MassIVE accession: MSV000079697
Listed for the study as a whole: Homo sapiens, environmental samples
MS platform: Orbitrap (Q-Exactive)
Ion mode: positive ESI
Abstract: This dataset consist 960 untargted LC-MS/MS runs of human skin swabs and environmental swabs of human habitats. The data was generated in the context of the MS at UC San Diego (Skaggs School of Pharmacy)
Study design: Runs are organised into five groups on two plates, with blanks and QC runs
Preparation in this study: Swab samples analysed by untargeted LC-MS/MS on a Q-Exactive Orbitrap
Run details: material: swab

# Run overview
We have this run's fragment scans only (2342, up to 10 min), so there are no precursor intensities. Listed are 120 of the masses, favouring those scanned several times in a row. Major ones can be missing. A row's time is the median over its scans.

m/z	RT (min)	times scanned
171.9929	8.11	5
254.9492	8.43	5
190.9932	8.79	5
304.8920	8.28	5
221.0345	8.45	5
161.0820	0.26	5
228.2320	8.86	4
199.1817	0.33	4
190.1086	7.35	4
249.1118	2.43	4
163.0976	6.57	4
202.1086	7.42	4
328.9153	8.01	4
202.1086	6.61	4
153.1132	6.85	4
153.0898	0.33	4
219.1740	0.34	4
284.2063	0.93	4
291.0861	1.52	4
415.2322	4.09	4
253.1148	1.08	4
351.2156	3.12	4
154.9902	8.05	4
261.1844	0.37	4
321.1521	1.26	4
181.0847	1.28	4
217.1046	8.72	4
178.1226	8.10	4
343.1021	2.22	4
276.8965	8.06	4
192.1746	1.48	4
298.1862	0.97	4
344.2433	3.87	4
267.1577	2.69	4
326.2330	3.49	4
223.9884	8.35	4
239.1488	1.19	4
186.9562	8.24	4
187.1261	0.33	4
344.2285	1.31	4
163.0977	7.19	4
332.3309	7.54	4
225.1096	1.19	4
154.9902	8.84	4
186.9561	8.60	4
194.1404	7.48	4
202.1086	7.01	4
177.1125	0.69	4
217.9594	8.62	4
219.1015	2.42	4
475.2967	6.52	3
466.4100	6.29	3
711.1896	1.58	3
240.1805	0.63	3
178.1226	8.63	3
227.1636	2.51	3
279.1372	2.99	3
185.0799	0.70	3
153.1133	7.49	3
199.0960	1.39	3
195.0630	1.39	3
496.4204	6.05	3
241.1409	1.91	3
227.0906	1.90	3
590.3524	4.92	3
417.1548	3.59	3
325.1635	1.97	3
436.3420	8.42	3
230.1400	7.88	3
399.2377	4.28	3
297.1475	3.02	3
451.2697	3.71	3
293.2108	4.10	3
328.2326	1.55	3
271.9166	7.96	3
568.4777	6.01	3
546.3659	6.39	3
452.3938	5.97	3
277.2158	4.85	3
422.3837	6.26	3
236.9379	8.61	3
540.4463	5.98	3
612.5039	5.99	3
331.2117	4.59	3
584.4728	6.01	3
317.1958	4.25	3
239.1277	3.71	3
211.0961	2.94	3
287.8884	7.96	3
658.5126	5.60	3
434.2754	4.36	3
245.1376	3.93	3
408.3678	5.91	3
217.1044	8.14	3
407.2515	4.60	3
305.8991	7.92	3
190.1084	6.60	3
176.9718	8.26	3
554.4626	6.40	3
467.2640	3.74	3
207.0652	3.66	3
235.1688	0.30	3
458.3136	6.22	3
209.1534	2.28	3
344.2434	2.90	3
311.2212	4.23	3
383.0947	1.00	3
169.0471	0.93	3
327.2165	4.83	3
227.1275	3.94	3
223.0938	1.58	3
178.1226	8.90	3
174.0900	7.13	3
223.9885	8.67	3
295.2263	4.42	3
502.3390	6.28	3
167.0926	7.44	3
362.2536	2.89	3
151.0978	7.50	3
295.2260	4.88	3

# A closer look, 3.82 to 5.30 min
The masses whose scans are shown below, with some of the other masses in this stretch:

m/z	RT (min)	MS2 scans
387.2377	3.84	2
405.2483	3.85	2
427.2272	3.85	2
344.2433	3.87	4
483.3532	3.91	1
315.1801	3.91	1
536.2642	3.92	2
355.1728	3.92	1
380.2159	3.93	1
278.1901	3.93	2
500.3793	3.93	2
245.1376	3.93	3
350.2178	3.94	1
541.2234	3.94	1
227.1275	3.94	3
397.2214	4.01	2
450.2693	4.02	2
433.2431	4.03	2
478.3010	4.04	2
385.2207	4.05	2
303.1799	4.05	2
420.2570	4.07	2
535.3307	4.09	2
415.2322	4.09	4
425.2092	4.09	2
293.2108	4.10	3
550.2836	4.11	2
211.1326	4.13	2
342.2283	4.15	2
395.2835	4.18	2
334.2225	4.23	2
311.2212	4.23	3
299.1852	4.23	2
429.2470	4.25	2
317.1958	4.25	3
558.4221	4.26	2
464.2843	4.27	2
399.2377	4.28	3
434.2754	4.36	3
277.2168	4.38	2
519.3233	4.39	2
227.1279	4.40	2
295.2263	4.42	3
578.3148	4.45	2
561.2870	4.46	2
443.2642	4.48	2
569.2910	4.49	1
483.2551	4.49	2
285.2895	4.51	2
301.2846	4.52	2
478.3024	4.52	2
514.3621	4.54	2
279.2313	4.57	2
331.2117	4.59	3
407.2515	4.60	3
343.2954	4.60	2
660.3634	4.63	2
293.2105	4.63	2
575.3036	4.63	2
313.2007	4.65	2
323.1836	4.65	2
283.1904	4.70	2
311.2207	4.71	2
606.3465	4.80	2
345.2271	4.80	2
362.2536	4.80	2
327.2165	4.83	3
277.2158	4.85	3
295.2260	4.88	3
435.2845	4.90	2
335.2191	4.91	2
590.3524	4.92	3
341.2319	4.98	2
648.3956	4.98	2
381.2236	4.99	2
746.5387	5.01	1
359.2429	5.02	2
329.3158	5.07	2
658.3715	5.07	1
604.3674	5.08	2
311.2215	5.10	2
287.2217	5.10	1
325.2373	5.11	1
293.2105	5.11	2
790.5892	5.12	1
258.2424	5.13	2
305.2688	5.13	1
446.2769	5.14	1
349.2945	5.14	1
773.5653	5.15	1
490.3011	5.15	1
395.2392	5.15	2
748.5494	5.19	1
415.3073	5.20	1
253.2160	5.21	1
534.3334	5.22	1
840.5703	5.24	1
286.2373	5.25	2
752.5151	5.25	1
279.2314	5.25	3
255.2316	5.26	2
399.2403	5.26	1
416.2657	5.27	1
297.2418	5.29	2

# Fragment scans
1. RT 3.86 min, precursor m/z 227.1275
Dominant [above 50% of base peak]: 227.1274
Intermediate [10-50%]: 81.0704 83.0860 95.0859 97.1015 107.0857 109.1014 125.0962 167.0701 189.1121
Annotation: The ion is C12H19O4+. Possibly formed in the source. (p = 0.99)

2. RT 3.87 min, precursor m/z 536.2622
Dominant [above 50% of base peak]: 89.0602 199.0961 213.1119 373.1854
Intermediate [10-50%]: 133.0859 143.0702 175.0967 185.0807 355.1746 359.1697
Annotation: Fragments with one fitting formula: 143.0702 C7H11O3+, 89.0602 C4H9O2+. Commonly read as 89.0602 (polyethylene glycol unit), though other structures fit.

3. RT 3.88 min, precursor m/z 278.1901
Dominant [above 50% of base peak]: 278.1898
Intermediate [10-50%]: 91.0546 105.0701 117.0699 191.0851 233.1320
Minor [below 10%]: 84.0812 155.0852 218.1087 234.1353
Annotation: Assigned ions: 233.1320 C18H17+, 105.0701 C8H9+, 91.0546 C7H7+. Amitriptyline, C20H23N, [M+H]+, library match (level 2). SMILES CN(C)CCC=C1c2ccccc2CCc2ccccc21 Isomers are not excluded.

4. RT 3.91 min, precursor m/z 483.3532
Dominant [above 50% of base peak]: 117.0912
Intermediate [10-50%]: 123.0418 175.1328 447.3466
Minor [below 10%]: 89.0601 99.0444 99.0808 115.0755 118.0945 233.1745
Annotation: [M+H]+ of C24H50O9; best candidate, uncertain: PPG (8), CC(O)COC(C)COC(C)COC(C)COC(C)COC(C)COC(C)COC(C)CO. This scan alone may not settle the call. (p = 0.57).
Structure candidates for C24H50O9 [M+H]+, most likely first:
57% PPG (8), CC(O)COC(C)COC(C)COC(C)COC(C)COC(C)COC(C)COC(C)CO
3% OCCCOCCCOCCCOCCCOCCCOCCCOCCCOCCCO
40% none of these

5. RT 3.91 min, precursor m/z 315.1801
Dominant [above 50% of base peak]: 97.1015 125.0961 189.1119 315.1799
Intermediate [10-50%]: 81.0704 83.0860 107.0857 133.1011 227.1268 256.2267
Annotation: C16H27O6+; most likely C16H26O6 as [M+H]+. No structure assigned. This scan alone may not settle the call. (p = 0.71)

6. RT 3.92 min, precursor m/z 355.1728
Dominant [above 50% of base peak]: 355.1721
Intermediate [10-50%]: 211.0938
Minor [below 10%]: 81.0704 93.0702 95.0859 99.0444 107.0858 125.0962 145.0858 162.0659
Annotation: Best ion formula, uncertain: C16H28NaO7+.

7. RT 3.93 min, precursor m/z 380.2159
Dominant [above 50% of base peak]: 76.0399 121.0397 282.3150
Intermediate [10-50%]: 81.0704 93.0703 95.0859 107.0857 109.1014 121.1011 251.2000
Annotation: Fragments with one fitting formula: 109.1014 C8H13+, 107.0857 C8H11+, 95.0859 C7H11+, 81.0704 C6H9+, 76.0399 C2H6NO2+.

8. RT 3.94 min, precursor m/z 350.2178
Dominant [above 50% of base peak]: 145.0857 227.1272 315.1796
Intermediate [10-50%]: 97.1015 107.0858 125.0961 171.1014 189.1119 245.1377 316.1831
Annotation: Fragment formulas: 315.1796 C16H27O6+, 189.1119 C9H17O4+, 145.0857 C7H13O3+. Best ion formula, uncertain: C16H32NO7+.

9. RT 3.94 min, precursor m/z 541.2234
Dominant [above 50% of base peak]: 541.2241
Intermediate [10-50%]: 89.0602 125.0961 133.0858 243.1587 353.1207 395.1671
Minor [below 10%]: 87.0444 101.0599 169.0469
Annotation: Neutral losses: C6H10O4 to 395.1671. C24H38NaO12+; most likely C24H38O12 as [M+Na]+. No structure assigned. (p = 0.83). Likely class: Carboxylic acids and derivatives. This scan alone may not settle the call.
Structure candidates for C24H38O12 [M+Na]+, most likely first:
12% O=C(O)CCCCC(=O)OCCOC(=O)CCCCCCC(=O)OCCOC(=O)CCCCC(=O)O (in silico)
88% none of these

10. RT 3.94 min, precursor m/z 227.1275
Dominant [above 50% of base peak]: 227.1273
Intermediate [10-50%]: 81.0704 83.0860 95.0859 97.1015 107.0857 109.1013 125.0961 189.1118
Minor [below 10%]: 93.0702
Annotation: The ion is C12H19O4+. Possibly formed in the source. (p = 0.99)

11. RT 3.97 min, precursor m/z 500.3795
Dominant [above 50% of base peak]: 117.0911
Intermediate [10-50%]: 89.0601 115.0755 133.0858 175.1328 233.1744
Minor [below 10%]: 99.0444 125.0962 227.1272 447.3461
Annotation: Elutes with scan 4, and together they fit one molecule, C24H50O9, as [M+H]+ there and [M+NH4]+ here. [M+NH4]+ of C24H50O9; probably PPG (8), CC(O)COC(C)COC(C)COC(C)COC(C)COC(C)COC(C)COC(C)CO or a near isomer. (p = 0.75).
Structure candidates for C24H50O9 [M+NH4]+, most likely first:
44% PPG (8), CC(O)COC(C)COC(C)COC(C)COC(C)COC(C)COC(C)COC(C)CO
11% CC(O)COC(C)COC(C)COC(C)COCC(C)OCC(C)OCC(C)OCC(C)O
7% OCCCOCCCOCCCOCCCOCCCOCCCOCCCOCCCO
38% none of these

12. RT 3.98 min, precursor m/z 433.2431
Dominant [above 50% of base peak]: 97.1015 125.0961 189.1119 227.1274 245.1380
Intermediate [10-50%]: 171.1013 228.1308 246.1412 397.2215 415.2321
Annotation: Assigned ions: 245.1380 C12H21O5+, 227.1274 C12H19O4+, 189.1119 C9H17O4+, 97.1015 C7H13+. Best ion formula, uncertain: C21H37O9+.

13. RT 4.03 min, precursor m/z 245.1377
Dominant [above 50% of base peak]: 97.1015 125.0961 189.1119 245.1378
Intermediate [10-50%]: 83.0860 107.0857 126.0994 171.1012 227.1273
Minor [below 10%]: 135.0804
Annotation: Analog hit: Diethyl 2-methyl-3-oxosuccinate | CCOC(=O)C(=O)C(C)C(=O)OCC | [M+H]+ | delta +42.0470 | +C3H6. Likely C12H20O5, observed as [M+H]+. Treat the relationship as a lead only.

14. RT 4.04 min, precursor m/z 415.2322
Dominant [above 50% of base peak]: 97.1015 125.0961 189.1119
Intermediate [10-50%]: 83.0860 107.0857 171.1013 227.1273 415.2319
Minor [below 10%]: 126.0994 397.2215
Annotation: The ion is C21H35O8+. (p = 0.94)

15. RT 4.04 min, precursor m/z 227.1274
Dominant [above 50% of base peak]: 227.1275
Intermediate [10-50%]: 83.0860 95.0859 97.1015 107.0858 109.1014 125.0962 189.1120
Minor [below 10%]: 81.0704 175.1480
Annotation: Appears at about the same time as scan 13, and together they fit one molecule, C12H20O5, as [M+H]+ there and [M+H-H2O]+ here. That would make the ion C12H19O4+.

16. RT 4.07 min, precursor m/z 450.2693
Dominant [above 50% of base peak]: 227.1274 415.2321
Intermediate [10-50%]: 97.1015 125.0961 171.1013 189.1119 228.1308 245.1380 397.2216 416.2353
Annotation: Best ion formula, uncertain: C21H40NO9+.

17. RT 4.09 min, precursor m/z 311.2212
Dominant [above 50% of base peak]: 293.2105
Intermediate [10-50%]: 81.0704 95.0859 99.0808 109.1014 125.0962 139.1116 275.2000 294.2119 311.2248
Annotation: The ion is C18H31O4+. (p = 1.00) Likely class: Fatty Acyls. Possibly formed in the source.

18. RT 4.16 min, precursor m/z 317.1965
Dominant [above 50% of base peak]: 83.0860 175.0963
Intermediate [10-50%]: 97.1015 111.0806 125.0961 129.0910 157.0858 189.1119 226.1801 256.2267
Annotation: Assigned product ions: 175.0963 C8H15O4+, 83.0860 C6H11+. C16H29O6+; most likely C16H28O6 as [M+H]+. No structure assigned. (p = 0.93).
Structure candidates for C16H28O6 [M+H]+, most likely first:
14% O=C(O)CCCCCCCOC(=O)CCCCCCC(=O)O (in silico)
4% CCC(CCCC(=O)O)COC(=O)CCCCCCC(=O)O (in silico)
82% none of these

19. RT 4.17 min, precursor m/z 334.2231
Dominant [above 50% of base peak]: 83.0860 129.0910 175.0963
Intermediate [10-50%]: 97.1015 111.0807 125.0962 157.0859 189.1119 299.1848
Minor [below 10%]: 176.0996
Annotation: Appears at about the same time as scan 18, and together they fit one molecule, C16H28O6, as [M+H]+ there and [M+NH4]+ here. That would make the ion C16H32NO6+.

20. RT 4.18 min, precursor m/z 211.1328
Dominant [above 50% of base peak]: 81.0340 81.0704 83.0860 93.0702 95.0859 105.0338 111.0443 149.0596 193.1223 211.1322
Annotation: The ion is C12H19O3+. (p = 1.00)

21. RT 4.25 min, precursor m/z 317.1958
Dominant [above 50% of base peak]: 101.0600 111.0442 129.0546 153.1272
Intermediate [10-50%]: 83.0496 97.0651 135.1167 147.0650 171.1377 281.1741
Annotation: C16H29O6+; most likely C16H28O6 as [M+H]+. No structure assigned. (p = 0.97)

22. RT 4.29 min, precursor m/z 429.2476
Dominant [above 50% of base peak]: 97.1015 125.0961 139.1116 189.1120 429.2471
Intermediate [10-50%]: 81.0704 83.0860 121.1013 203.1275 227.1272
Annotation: Fragment formulas: 189.1120 C9H17O4+, 139.1116 C9H15O+, 121.1013 C9H13+, 97.1015 C7H13+. The ion is C22H37O8+. Possibly formed in the source. (p = 0.98)

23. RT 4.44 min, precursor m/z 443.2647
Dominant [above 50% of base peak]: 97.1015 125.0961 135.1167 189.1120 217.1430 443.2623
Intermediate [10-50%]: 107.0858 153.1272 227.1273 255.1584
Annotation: Assigned ions: 217.1430 C11H21O4+, 189.1120 C9H17O4+, 153.1272 C10H17O+, 135.1167 C10H15+, 107.0858 C8H11+, 97.1015 C7H13+. The ion is C23H39O8+. Possibly formed in the source. (p = 0.93)

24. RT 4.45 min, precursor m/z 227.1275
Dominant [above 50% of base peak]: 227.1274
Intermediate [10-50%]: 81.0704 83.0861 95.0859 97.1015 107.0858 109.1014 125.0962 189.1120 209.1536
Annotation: Fragment formulas: 189.1120 C9H17O4+, 109.1014 C8H13+, 107.0858 C8H11+, 97.1015 C7H13+. The ion is C12H19O4+. Possibly formed in the source. (p = 0.99)

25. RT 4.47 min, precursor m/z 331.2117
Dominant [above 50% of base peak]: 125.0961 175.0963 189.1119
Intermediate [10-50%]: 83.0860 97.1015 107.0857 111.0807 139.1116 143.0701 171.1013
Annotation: Fragment formulas: 189.1119 C9H17O4+, 175.0963 C8H15O4+, 143.0701 C7H11O3+, 111.0807 C7H11O+, 97.1015 C7H13+, 83.0860 C6H11+. C17H31O6+; most likely C17H30O6 as [M+H]+. No structure assigned. (p = 0.94)

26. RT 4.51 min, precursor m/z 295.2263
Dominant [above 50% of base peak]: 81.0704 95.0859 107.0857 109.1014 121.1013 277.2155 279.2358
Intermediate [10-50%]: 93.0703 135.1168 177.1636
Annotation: C18H30O3, [M+H]+: FA 18:3;O or an isomer (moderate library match).

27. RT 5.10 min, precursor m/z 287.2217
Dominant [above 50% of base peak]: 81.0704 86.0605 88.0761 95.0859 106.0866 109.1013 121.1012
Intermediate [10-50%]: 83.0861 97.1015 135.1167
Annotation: Best ion formula, uncertain: C16H31O4+. (p = 0.73)

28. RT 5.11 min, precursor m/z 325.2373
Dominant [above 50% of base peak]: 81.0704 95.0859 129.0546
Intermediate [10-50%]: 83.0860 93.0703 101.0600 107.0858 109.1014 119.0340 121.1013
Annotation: Tentatively the lipid MG 16:3 (C19H32O4, [M+H]+). (p = 0.50)

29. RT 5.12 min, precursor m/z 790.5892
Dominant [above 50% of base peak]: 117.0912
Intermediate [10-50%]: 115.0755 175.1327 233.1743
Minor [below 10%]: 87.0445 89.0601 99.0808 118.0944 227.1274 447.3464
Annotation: [M+NH4]+ of C39H80O14, probably CC(O)COC(C)COC(C)COC(C)COC(C)COC(C)COC(C)COC(C)COC(C)COC(C)COC(C)COC(C)COC(C)CO. (p = 0.74).
Structure candidates for C39H80O14 [M+NH4]+, most likely first:
74% CC(O)COC(C)COC(C)COC(C)COC(C)COC(C)COC(C)COC(C)COC(C)COC(C)COC(C)COC(C)COC(C)CO
26% none of these

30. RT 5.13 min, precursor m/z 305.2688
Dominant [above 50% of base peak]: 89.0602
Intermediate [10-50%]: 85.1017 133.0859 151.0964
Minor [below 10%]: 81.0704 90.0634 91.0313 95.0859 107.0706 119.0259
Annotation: Fragments: 151.0964 C6H15O4+, 107.0706 C4H11O3+, 85.1017 C6H13+. [M+H]+ of C17H36O4; a weak lead is 2-[2-(2-undecoxyethoxy)ethoxy]ethanol, CCCCCCCCCCCOCCOCCOCCO or something close to it. (p = 0.68)

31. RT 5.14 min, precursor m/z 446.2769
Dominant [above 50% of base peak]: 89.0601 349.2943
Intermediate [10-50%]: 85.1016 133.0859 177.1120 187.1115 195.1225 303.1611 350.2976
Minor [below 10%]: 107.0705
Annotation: C19H44NO8S+; most likely C19H40O8S as [M+NH4]+. No structure assigned. This scan alone may not settle the call. (p = 0.77).
Structure candidates for C19H40O8S [M+NH4]+, most likely first:
42% CCCCCCCCCCCOCCOCCOCCOCCOS(=O)(=O)O
58% none of these

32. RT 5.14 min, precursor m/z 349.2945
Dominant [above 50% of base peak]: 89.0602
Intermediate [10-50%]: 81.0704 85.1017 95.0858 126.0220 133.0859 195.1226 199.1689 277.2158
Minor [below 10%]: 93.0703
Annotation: [M+H]+ of C19H40O5; a weak lead is 2-[2-[2-(2-undecoxyethoxy)ethoxy]ethoxy]ethanol, CCCCCCCCCCCOCCOCCOCCOCCO or something close to it. (p = 0.51)

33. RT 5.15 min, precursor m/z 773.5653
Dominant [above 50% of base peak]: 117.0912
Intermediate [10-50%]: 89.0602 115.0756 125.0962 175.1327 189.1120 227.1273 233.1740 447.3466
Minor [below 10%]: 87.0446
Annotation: Appears at about the same time as scan 29, and the two masses fit one molecule, C39H80O14, as [M+NH4]+ there and [M+H]+ here. That would make the ion C39H81O14+.
Structure candidates for C39H80O14 [M+H]+, most likely first:
34% CC(O)COC(C)COC(C)COC(C)COC(C)COC(C)COC(C)COC(C)COC(C)COC(C)COC(C)COC(C)COC(C)CO
66% none of these

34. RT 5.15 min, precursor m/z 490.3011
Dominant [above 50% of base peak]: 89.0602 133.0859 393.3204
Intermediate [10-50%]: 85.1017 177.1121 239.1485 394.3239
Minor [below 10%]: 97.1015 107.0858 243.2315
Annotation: Fragments with one fitting formula: 107.0858 C8H11+, 97.1015 C7H13+, 89.0602 C4H9O2+, 85.1017 C6H13+. Commonly read as 89.0602 (polyethylene glycol unit), though other structures fit.

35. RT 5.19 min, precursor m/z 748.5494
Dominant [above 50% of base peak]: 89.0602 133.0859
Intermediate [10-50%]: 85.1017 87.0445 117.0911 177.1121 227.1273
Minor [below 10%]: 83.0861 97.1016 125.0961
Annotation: Fragments with one fitting formula: 117.0911 C6H13O2+, 89.0602 C4H9O2+, 87.0445 C4H7O2+, 85.1017 C6H13+, 83.0861 C6H11+. Commonly read as 89.0602 (polyethylene glycol unit), though other structures fit. Ranked ion formulas (unconfirmed): C40H79NO9P+ 0.56. Top candidate: [M+H]+ of C40H78NO9P.

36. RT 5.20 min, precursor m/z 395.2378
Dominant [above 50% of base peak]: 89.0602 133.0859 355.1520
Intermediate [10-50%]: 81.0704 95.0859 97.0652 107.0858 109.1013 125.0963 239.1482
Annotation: Fragments with one fitting formula: 109.1013 C8H13+, 107.0858 C8H11+, 95.0859 C7H11+, 89.0602 C4H9O2+, 81.0704 C6H9+. Commonly read as 89.0602 (polyethylene glycol unit), though other structures fit.

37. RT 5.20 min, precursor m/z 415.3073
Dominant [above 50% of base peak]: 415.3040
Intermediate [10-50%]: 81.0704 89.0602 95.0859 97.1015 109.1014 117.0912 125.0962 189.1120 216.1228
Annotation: Fragments with one fitting formula: 117.0912 C6H13O2+, 109.1014 C8H13+, 97.1015 C7H13+, 95.0859 C7H11+, 81.0704 C6H9+.

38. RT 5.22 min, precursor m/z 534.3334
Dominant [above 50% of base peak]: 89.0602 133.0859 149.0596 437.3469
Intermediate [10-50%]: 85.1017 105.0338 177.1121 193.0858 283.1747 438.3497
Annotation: Fragments with one fitting formula: 89.0602 C4H9O2+, 85.1017 C6H13+. Commonly read as 89.0602 (polyethylene glycol unit), though other structures fit.

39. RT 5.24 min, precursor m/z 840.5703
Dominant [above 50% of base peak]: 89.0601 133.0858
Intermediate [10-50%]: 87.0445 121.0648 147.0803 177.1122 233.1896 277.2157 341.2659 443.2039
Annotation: Assigned ions: 277.2157 C18H29O2+, 89.0601 C4H9O2+, 87.0445 C4H7O2+. C42H82NO15+; most likely C42H78O15 as [M+NH4]+. No structure assigned. (p = 0.71)

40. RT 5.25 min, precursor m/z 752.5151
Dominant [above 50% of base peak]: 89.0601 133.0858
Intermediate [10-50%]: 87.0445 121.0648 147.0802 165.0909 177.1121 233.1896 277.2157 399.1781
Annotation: [M+NH4]+ of C38H70O13; best candidate, uncertain: CC(C)(C)CC(C)(C)c1ccc(OCCOCCOCCOCCOCCOCCOCCOCCOCCOCCOCCOCCO)cc1. (p = 0.58). Likely class: Benzene and substituted derivatives.
Structure candidates for C38H70O13 [M+NH4]+, most likely first:
58% CC(C)(C)CC(C)(C)c1ccc(OCCOCCOCCOCCOCCOCCOCCOCCOCCOCCOCCOCCO)cc1
8% CCCCCCCCc1ccc(OCCOCCOCCOCCOCCOCCOCCOCCOCCOCCOCCOCCO)cc1
34% none of these

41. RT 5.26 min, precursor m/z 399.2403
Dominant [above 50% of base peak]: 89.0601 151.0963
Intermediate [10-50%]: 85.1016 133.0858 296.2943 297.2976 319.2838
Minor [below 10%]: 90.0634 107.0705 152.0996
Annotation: Neutral losses: SO3 to 319.2838. [M+H]+ of C18H38O7S; a weak lead is 2-[2-(2-dodecoxyethoxy)ethoxy]ethyl hydrogen sulfate, CCCCCCCCCCCCOCCOCCOCCOS(=O)(=O)O or something close to it. (p = 0.63)

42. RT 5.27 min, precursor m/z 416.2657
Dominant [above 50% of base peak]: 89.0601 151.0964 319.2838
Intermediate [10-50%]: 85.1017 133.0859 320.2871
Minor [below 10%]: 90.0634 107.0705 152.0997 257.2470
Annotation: Elutes with scan 41, and the two masses fit one molecule, C18H38O7S, as [M+H]+ there and [M+NH4]+ here. [M+NH4]+ of C18H38O7S; probably 2-[2-(2-dodecoxyethoxy)ethoxy]ethyl hydrogen sulfate, CCCCCCCCCCCCOCCOCCOCCOS(=O)(=O)O or a near isomer. (p = 0.70)

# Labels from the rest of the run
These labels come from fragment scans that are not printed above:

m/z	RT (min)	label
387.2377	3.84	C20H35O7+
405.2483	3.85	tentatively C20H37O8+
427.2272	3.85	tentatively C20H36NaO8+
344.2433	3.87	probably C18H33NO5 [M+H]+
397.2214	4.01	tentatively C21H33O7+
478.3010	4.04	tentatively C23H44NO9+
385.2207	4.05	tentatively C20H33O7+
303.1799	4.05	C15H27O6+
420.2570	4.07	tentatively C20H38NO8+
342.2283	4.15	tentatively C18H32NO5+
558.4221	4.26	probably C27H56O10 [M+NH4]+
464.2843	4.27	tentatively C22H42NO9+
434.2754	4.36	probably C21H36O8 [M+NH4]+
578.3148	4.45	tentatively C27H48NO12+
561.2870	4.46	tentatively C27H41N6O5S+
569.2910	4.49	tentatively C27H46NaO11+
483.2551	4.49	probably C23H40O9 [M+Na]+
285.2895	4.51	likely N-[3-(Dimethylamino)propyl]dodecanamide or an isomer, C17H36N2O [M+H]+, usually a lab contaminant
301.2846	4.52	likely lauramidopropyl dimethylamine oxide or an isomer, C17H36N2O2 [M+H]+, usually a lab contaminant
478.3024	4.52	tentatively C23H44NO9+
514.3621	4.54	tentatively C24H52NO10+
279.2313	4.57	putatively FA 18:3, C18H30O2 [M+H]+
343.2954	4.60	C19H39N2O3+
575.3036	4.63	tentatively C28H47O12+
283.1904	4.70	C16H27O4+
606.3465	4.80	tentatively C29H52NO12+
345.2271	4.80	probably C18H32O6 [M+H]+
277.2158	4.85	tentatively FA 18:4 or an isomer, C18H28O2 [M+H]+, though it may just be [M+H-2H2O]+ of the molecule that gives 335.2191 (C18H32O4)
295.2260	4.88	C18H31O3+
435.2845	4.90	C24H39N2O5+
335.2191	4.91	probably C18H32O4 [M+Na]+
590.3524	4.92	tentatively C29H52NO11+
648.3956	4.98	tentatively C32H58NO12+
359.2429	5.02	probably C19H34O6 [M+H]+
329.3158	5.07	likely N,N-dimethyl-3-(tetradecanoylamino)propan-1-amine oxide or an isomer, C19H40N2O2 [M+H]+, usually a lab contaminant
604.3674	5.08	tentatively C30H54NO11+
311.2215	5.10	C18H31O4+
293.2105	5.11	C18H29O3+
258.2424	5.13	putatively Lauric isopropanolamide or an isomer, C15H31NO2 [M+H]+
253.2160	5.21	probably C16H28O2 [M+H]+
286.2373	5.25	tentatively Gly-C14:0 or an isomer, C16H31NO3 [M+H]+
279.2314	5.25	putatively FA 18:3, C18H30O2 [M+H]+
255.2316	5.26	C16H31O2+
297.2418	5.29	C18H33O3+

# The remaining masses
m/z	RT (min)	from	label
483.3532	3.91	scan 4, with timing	probably [M+H]+ of the molecule that gives 500.3793 (likely PPG (8) or an isomer), usually a lab contaminant
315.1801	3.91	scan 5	probably C16H26O6 [M+H]+
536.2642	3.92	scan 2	no label
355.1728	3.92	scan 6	tentatively C16H28NaO7+
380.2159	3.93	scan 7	no label
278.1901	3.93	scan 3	putatively Amitriptyline, C20H23N [M+H]+
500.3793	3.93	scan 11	likely PPG (8) or an isomer, C24H50O9 [M+NH4]+, usually a lab contaminant
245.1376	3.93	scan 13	probably C12H20O5 [M+H]+
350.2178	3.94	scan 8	tentatively C16H32NO7+
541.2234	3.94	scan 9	probably C24H38O12 [M+Na]+
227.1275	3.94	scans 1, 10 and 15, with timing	probably [M+H-H2O]+ of the molecule that gives 245.1376 (C12H20O5)
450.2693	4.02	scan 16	tentatively C21H40NO9+
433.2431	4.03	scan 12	tentatively C21H37O9+
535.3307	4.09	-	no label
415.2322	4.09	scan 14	C21H35O8+
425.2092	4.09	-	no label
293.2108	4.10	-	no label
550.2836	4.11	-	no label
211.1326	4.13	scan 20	C12H19O3+
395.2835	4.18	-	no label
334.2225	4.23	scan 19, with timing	probably [M+NH4]+ of the molecule that gives 317.1958 (C16H28O6)
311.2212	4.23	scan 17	C18H31O4+
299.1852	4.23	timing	probably [M+H-H2O]+ of the molecule that gives 317.1958 (C16H28O6)
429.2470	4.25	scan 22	C22H37O8+
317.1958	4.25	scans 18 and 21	probably C16H28O6 [M+H]+
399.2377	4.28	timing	probably [M+H-H2O]+ of the molecule that gives 434.2754 (C21H36O8)
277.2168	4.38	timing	probably [M+H-H2O]+ of the molecule that gives 295.2263 (tentatively FA 18:3;O or an isomer)
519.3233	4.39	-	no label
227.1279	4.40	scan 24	C12H19O4+
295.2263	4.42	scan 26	tentatively FA 18:3;O or an isomer, C18H30O3 [M+H]+
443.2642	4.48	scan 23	C23H39O8+
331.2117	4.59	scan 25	probably C17H30O6 [M+H]+
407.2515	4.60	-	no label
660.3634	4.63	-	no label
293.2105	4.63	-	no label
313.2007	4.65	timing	probably [M+H-H2O]+ of the molecule that gives 331.2117 (C17H30O6)
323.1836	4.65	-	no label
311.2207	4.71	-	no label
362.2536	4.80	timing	probably [M+NH4]+ of the molecule that gives 345.2271 (C18H32O6)
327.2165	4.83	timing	probably [M+H-H2O]+ of the molecule that gives 345.2271 (C18H32O6)
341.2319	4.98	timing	probably [M+H-H2O]+ of the molecule that gives 359.2429 (C19H34O6)
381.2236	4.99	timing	probably [M+Na]+ of the molecule that gives 359.2429 (C19H34O6)
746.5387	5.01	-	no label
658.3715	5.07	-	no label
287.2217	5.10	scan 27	tentatively C16H31O4+
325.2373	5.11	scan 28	tentatively MG 16:3, C19H32O4 [M+H]+
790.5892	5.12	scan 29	likely CC(O)COC(C)COC(C)COC(C)COC(C)COC(C)COC(C)COC(C)COC(C)COC(C)COC(C)COC(C)COC(C)CO, C39H80O14 [M+NH4]+, usually a lab contaminant
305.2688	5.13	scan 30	tentatively 2-[2-(2-undecoxyethoxy)ethoxy]ethanol or an isomer, C17H36O4 [M+H]+, usually a lab contaminant
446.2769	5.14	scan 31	probably C19H40O8S [M+NH4]+
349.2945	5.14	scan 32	tentatively 2-[2-[2-(2-undecoxyethoxy)ethoxy]ethoxy]ethanol or an isomer, C19H40O5 [M+H]+, usually a lab contaminant
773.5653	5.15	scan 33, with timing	probably [M+H]+ of the molecule that gives 790.5892 (C39H80O14), usually a lab contaminant
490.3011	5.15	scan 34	no label
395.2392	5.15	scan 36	no label
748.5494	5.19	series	probably a PEG-type polymer or detergent, one of a series 44.026 Da apart in neutral mass
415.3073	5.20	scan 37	no label
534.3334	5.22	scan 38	no label
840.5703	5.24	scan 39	probably C42H78O15 [M+NH4]+, in a PEG-type series, so probably a contaminant
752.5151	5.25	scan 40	tentatively CC(C)(C)CC(C)(C)c1ccc(OCCOCCOCCOCCOCCOCCOCCOCCOCCOCCOCCOCCO)cc1, C38H70O13 [M+NH4]+, usually a lab contaminant
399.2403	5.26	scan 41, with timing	probably [M+H]+ of the molecule that gives 416.2657 (C18H38O7S), usually a lab contaminant
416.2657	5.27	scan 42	likely 2-[2-(2-dodecoxyethoxy)ethoxy]ethyl hydrogen sulfate or an isomer, C18H38O7S [M+NH4]+, usually a lab contaminant

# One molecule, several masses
- At 3.93 min, 2 masses probably come from one molecule, likely PPG (8) or an isomer (C24H50O9), usually a lab contaminant: 500.3793 [M+NH4]+ and 483.3532 [M+H]+.
- At 3.93 min, 2 masses probably come from one molecule, C12H20O5: 245.1376 [M+H]+ and 227.1275 [M+H-H2O]+.
- At 4.25 min, 3 masses probably come from one molecule, C16H28O6: 317.1958 [M+H]+, 334.2225 [M+NH4]+ and 299.1852 [M+H-H2O]+.
- At 4.36 min, 2 masses probably come from one molecule, C21H36O8: 434.2754 [M+NH4]+ and 399.2377 [M+H-H2O]+.
- At 4.42 min, 2 masses probably come from one molecule, tentatively FA 18:3;O or an isomer (C18H30O3): 295.2263 [M+H]+ and 277.2168 [M+H-H2O]+.
- At 4.59 min, 2 masses probably come from one molecule, C17H30O6: 331.2117 [M+H]+ and 313.2007 [M+H-H2O]+.
- At 4.80 min, 3 masses probably come from one molecule, C18H32O6: 345.2271 [M+H]+, 362.2536 [M+NH4]+ and 327.2165 [M+H-H2O]+.
- At 5.02 min, 3 masses probably come from one molecule, C19H34O6: 359.2429 [M+H]+, 381.2236 [M+Na]+ and 341.2319 [M+H-H2O]+.
- At 5.12 min, 2 masses probably come from one molecule, likely CC(O)COC(C)COC(C)COC(C)COC(C)COC(C)COC(C)COC(C)COC(C)COC(C)COC(C)COC(C)COC(C)CO (C39H80O14), usually a lab contaminant: 790.5892 [M+NH4]+ and 773.5653 [M+H]+.
- At 5.27 min, 2 masses probably come from one molecule, likely 2-[2-(2-dodecoxyethoxy)ethoxy]ethyl hydrogen sulfate or an isomer (C18H38O7S), usually a lab contaminant: 416.2657 [M+NH4]+ and 399.2403 [M+H]+.